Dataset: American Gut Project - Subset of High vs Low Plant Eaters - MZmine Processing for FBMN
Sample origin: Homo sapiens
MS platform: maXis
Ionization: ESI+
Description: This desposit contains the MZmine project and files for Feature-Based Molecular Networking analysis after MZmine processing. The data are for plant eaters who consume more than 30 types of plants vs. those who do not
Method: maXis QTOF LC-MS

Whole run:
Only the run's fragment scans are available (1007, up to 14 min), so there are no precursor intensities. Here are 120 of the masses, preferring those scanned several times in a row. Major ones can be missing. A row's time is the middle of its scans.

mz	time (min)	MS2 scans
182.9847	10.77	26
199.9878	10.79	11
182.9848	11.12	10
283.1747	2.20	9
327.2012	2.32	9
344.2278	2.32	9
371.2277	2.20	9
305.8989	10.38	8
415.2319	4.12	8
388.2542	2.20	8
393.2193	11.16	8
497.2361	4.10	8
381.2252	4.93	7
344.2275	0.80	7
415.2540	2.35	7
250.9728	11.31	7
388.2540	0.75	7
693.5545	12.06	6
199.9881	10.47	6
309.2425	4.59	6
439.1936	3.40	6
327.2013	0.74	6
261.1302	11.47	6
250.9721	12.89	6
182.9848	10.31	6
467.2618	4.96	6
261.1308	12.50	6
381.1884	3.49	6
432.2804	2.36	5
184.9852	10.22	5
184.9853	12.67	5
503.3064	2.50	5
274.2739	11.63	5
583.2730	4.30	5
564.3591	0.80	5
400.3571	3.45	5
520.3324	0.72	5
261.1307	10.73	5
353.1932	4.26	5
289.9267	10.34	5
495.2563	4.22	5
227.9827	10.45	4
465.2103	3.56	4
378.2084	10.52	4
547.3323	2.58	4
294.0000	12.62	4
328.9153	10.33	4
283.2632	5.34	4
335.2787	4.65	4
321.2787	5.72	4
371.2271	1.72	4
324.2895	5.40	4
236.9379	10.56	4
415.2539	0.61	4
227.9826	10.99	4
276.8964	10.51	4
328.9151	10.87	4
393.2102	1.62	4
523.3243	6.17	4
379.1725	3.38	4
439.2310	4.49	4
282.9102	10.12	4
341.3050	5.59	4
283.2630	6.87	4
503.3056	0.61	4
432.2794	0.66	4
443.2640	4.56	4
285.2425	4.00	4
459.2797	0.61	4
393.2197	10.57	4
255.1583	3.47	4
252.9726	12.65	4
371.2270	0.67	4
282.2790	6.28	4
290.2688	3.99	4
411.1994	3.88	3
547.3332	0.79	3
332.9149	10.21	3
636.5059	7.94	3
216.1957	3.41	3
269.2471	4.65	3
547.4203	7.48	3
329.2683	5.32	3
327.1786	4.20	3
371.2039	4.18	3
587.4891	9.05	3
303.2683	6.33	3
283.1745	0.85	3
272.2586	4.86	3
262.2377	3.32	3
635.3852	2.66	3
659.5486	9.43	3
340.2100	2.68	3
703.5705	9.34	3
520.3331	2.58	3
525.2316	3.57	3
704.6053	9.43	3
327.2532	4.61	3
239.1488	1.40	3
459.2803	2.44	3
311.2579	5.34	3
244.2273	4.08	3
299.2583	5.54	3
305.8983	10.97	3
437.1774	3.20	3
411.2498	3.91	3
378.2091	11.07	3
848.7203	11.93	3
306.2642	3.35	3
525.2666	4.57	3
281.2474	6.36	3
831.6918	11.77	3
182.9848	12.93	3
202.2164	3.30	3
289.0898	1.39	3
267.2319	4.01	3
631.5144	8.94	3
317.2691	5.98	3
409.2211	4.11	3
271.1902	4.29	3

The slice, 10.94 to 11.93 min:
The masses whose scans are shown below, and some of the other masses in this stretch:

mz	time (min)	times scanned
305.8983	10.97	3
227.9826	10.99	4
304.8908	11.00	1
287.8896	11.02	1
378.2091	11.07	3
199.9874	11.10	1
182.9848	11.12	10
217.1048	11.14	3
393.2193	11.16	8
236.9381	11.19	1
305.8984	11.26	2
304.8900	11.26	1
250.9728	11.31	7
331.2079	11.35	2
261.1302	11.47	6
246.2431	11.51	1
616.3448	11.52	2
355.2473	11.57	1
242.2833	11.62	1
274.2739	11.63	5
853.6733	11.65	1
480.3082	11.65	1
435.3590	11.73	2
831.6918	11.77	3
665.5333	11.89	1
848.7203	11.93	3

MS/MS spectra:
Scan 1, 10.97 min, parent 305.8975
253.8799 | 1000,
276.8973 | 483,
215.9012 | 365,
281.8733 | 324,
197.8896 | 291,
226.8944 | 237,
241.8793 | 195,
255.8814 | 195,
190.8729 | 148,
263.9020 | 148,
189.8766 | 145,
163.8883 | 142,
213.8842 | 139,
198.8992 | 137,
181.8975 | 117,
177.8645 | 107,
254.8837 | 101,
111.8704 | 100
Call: Reads as inorganic or metal-containing ion. Estimated probability 0.65.

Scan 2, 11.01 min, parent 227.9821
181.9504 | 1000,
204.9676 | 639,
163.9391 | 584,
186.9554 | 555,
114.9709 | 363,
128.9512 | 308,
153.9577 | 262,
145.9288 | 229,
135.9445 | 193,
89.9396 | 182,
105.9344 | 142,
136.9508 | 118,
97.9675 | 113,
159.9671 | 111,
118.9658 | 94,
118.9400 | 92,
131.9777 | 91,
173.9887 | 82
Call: Reads as inorganic or metal-containing ion. Estimated probability 0.80.

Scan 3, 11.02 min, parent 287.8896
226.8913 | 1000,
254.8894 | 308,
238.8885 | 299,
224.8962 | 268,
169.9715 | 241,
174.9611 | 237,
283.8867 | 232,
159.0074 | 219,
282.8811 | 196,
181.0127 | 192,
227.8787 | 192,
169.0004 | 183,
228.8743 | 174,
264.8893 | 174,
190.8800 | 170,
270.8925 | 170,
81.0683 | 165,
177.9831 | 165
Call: Reads as inorganic or metal-containing ion. Estimated probability 0.65.

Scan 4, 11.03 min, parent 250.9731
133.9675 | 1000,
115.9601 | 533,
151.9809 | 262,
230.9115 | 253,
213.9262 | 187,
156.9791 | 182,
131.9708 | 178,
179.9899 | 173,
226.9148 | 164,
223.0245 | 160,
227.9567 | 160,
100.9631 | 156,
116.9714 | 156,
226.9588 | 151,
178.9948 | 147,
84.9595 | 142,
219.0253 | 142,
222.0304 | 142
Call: Reads as inorganic or metal-containing ion. Estimated probability 0.65.

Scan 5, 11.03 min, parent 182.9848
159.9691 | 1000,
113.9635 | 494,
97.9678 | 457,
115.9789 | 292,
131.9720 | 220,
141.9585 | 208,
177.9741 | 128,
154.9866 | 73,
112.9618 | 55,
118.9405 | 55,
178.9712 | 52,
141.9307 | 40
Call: Reads as inorganic or metal-containing ion. Estimated probability 0.80.

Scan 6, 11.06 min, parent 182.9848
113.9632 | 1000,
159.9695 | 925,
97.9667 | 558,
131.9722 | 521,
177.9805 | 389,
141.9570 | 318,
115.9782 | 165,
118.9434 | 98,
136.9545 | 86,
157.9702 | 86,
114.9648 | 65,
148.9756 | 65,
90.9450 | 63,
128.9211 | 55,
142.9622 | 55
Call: Reads as inorganic or metal-containing ion. Estimated probability 0.80.

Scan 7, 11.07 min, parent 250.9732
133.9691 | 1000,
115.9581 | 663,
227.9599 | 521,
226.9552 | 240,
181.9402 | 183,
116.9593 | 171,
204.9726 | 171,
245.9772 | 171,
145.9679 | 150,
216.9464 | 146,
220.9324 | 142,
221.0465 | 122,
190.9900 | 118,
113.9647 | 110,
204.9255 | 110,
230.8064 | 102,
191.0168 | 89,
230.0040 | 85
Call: Reads as inorganic or metal-containing ion. Estimated probability 0.65.

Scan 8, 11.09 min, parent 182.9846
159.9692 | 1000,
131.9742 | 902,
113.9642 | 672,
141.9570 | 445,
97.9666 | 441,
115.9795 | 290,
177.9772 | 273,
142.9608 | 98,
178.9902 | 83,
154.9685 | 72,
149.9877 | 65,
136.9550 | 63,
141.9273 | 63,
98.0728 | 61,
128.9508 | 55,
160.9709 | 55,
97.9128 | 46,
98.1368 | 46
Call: Reads as inorganic or metal-containing ion. Estimated probability 0.80.

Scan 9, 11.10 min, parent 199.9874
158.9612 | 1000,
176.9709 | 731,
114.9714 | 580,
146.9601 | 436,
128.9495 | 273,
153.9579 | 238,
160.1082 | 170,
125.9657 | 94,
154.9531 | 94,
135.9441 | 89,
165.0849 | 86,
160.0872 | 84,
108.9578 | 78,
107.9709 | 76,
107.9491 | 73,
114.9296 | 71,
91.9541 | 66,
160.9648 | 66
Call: Reads as inorganic or metal-containing ion. Estimated probability 0.80.

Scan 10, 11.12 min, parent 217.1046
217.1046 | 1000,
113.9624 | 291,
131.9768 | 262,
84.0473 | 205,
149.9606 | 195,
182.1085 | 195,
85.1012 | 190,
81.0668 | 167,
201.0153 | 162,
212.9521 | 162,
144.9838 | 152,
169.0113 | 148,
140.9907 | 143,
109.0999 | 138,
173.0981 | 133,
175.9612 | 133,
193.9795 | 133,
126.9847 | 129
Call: Small ions: 109.0999 C8H13+, 85.1012 C6H13+.

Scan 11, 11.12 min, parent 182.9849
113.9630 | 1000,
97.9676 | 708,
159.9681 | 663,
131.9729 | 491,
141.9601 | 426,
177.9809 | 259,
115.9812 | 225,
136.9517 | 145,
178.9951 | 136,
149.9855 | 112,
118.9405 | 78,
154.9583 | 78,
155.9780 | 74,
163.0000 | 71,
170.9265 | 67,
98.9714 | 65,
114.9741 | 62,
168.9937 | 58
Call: Reads as inorganic or metal-containing ion. Estimated probability 0.80.

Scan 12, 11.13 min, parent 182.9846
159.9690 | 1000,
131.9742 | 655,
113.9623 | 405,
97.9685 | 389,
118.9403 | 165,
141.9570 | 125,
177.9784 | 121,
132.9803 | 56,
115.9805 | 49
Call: Reads as inorganic or metal-containing ion. Estimated probability 0.80.

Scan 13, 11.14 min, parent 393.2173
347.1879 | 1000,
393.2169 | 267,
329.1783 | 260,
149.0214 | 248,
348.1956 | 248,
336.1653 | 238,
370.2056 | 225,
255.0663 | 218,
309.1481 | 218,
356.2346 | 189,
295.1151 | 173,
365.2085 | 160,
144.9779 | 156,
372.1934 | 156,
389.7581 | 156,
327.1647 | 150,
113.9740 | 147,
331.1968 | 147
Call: Precursor loses CH3NO to 348.1956.

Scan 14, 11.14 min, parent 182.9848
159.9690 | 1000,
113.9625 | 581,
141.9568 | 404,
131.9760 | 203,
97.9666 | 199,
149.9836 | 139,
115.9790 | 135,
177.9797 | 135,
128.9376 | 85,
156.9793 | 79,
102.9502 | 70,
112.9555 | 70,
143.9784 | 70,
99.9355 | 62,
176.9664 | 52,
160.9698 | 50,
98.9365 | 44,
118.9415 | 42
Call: Reads as inorganic or metal-containing ion. Estimated probability 0.80.

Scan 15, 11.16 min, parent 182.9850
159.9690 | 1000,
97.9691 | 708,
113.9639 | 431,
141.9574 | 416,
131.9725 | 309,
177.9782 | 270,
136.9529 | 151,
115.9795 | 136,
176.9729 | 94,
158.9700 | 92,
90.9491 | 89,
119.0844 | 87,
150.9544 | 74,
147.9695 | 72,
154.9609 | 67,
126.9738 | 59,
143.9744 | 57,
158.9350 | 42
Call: Reads as inorganic or metal-containing ion. Estimated probability 0.80.

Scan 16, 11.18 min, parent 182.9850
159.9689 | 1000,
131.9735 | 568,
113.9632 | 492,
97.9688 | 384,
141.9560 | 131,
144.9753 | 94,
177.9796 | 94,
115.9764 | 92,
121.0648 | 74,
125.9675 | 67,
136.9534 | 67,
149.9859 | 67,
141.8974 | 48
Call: Reads as inorganic or metal-containing ion. Estimated probability 0.80.

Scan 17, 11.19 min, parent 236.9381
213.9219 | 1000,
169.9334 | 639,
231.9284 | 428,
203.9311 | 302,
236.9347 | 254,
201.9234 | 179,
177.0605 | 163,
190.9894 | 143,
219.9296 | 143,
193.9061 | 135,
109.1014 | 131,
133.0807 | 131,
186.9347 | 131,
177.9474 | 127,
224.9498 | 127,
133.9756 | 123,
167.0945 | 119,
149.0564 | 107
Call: Reads as inorganic or metal-containing ion. Estimated probability 0.65.

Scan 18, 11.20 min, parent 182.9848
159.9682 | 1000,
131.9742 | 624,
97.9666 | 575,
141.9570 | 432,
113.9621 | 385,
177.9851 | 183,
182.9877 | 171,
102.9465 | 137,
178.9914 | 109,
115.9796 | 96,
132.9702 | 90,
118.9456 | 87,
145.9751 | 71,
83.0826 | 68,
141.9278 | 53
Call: Reads as inorganic or metal-containing ion. Estimated probability 0.80.

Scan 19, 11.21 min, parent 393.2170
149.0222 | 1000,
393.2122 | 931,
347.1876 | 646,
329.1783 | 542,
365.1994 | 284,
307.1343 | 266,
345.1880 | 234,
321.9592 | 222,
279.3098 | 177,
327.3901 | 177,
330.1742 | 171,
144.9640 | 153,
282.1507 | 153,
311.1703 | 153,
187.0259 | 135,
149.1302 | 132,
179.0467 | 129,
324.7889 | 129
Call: Tentative composition C24H29N2O3+.

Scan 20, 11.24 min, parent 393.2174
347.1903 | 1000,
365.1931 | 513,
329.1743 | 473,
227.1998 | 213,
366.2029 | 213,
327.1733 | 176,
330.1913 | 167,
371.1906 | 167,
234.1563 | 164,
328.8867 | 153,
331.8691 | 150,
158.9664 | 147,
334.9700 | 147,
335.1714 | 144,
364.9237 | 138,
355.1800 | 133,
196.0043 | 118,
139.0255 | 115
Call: Precursor loses HCN to 366.2029.

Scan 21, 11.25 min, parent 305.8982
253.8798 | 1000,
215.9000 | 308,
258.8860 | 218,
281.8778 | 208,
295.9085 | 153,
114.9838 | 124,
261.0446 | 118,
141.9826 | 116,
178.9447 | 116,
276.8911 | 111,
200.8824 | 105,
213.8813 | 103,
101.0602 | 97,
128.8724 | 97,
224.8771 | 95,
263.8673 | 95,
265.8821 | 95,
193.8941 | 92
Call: Reads as inorganic or metal-containing ion. Estimated probability 0.65.

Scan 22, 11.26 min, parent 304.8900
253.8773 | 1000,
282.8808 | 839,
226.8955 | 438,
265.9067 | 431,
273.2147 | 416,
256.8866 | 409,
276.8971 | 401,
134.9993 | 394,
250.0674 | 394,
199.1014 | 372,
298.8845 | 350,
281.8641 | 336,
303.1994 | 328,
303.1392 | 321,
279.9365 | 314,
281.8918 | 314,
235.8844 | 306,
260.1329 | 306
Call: Precursor loses CH4S to 256.8866.

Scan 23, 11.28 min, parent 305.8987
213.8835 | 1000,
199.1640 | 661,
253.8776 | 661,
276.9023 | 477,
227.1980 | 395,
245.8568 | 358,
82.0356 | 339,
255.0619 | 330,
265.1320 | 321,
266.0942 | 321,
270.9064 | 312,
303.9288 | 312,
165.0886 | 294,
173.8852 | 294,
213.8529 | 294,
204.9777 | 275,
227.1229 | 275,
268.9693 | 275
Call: Reads as inorganic or metal-containing ion. Estimated probability 0.65.

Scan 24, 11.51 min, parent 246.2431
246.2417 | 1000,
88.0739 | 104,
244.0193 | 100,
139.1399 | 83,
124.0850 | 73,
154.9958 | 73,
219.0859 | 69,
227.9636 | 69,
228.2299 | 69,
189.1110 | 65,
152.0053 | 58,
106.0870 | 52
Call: Tentative composition C14H32NO2+.

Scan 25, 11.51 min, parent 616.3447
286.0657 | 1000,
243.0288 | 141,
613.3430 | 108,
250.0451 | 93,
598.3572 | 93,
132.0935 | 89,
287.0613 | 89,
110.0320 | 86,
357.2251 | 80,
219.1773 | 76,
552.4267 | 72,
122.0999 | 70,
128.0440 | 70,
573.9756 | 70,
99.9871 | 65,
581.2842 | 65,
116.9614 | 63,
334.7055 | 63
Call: C27H55NO12P+; most likely C27H54NO12P as [M+H]+. No structure assigned. This scan alone may not settle the call. Estimated probability 0.74.
Annotated peaks:
- 243.0288 C13H7O5+
- 250.0451 C8H13NO6P+
- 286.0657 C8H17NO8P+
- 357.2251 C19H33O6+

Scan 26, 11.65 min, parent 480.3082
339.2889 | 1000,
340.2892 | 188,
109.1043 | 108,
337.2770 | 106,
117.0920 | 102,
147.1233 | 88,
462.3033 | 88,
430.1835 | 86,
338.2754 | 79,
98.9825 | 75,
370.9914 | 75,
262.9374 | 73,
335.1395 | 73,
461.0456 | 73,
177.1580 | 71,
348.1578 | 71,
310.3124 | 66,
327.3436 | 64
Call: LPE 18:1, C23H46NO7P, [M+H]+; lysophosphatidylethanolamine by its class-specific fragments.
Annotated peaks:
- 339.2889 C21H39O3+ (C2H8NO4P lost)

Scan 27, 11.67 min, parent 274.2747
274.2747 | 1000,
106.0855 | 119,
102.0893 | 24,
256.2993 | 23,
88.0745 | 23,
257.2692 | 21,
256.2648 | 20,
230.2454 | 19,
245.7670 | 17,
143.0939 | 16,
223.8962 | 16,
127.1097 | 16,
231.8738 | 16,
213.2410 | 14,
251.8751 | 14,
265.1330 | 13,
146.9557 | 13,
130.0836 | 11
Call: Ranked ion formulas (unconfirmed): C16H36NO2+ 0.70. The first would be C16H35NO2 as [M+H]+. Assuming C16H36NO2+: assigned ions: 230.2454 C14H32NO+, 106.0855 C4H12NO2+, 88.0745 C4H10NO+. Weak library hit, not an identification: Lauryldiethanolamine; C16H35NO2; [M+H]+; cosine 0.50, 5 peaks.

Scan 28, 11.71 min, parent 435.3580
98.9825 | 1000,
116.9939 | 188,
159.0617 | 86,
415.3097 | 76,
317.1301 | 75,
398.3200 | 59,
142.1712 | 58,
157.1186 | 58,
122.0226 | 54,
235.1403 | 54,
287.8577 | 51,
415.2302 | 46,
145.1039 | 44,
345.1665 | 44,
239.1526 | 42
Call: Tentative composition C24H52O4P+. Some main peaks are unassigned, so the spectrum may be mixed.

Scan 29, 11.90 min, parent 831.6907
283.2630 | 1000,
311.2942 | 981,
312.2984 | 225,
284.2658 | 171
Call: Tentative composition C48H95O10+. Another ion of the same compound would help confirm this. Estimated probability 0.54.
Annotated peaks:
- 283.2630 C18H35O2+
- 311.2942 C20H39O2+

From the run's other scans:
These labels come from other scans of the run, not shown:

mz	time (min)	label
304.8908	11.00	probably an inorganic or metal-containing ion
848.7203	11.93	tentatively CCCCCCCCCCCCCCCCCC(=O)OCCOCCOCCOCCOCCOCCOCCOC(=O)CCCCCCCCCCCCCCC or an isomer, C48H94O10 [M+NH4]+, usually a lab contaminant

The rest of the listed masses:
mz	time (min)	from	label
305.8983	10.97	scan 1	probably an inorganic or metal-containing ion
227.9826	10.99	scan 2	probably an inorganic or metal-containing ion
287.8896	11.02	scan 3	probably an inorganic or metal-containing ion
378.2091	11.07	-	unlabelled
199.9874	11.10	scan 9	probably an inorganic or metal-containing ion
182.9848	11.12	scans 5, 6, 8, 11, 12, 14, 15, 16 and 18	probably an inorganic or metal-containing ion
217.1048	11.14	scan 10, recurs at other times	unlabelled (perhaps background, or a peak's tail)
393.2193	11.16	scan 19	tentatively C24H29N2O3+
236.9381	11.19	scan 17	probably an inorganic or metal-containing ion
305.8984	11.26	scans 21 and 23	probably an inorganic or metal-containing ion
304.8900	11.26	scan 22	unlabelled
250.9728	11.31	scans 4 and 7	probably an inorganic or metal-containing ion
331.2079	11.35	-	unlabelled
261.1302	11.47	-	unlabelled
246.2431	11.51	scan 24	tentatively C14H32NO2+
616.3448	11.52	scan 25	probably C27H54NO12P [M+H]+
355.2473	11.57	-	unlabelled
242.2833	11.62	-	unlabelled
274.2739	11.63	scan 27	unlabelled
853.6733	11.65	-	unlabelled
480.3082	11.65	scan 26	LPE 18:1, C23H46NO7P [M+H]+
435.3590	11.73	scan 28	tentatively C24H52O4P+ (the spectrum may be mixed)
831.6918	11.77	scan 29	tentatively C48H95O10+
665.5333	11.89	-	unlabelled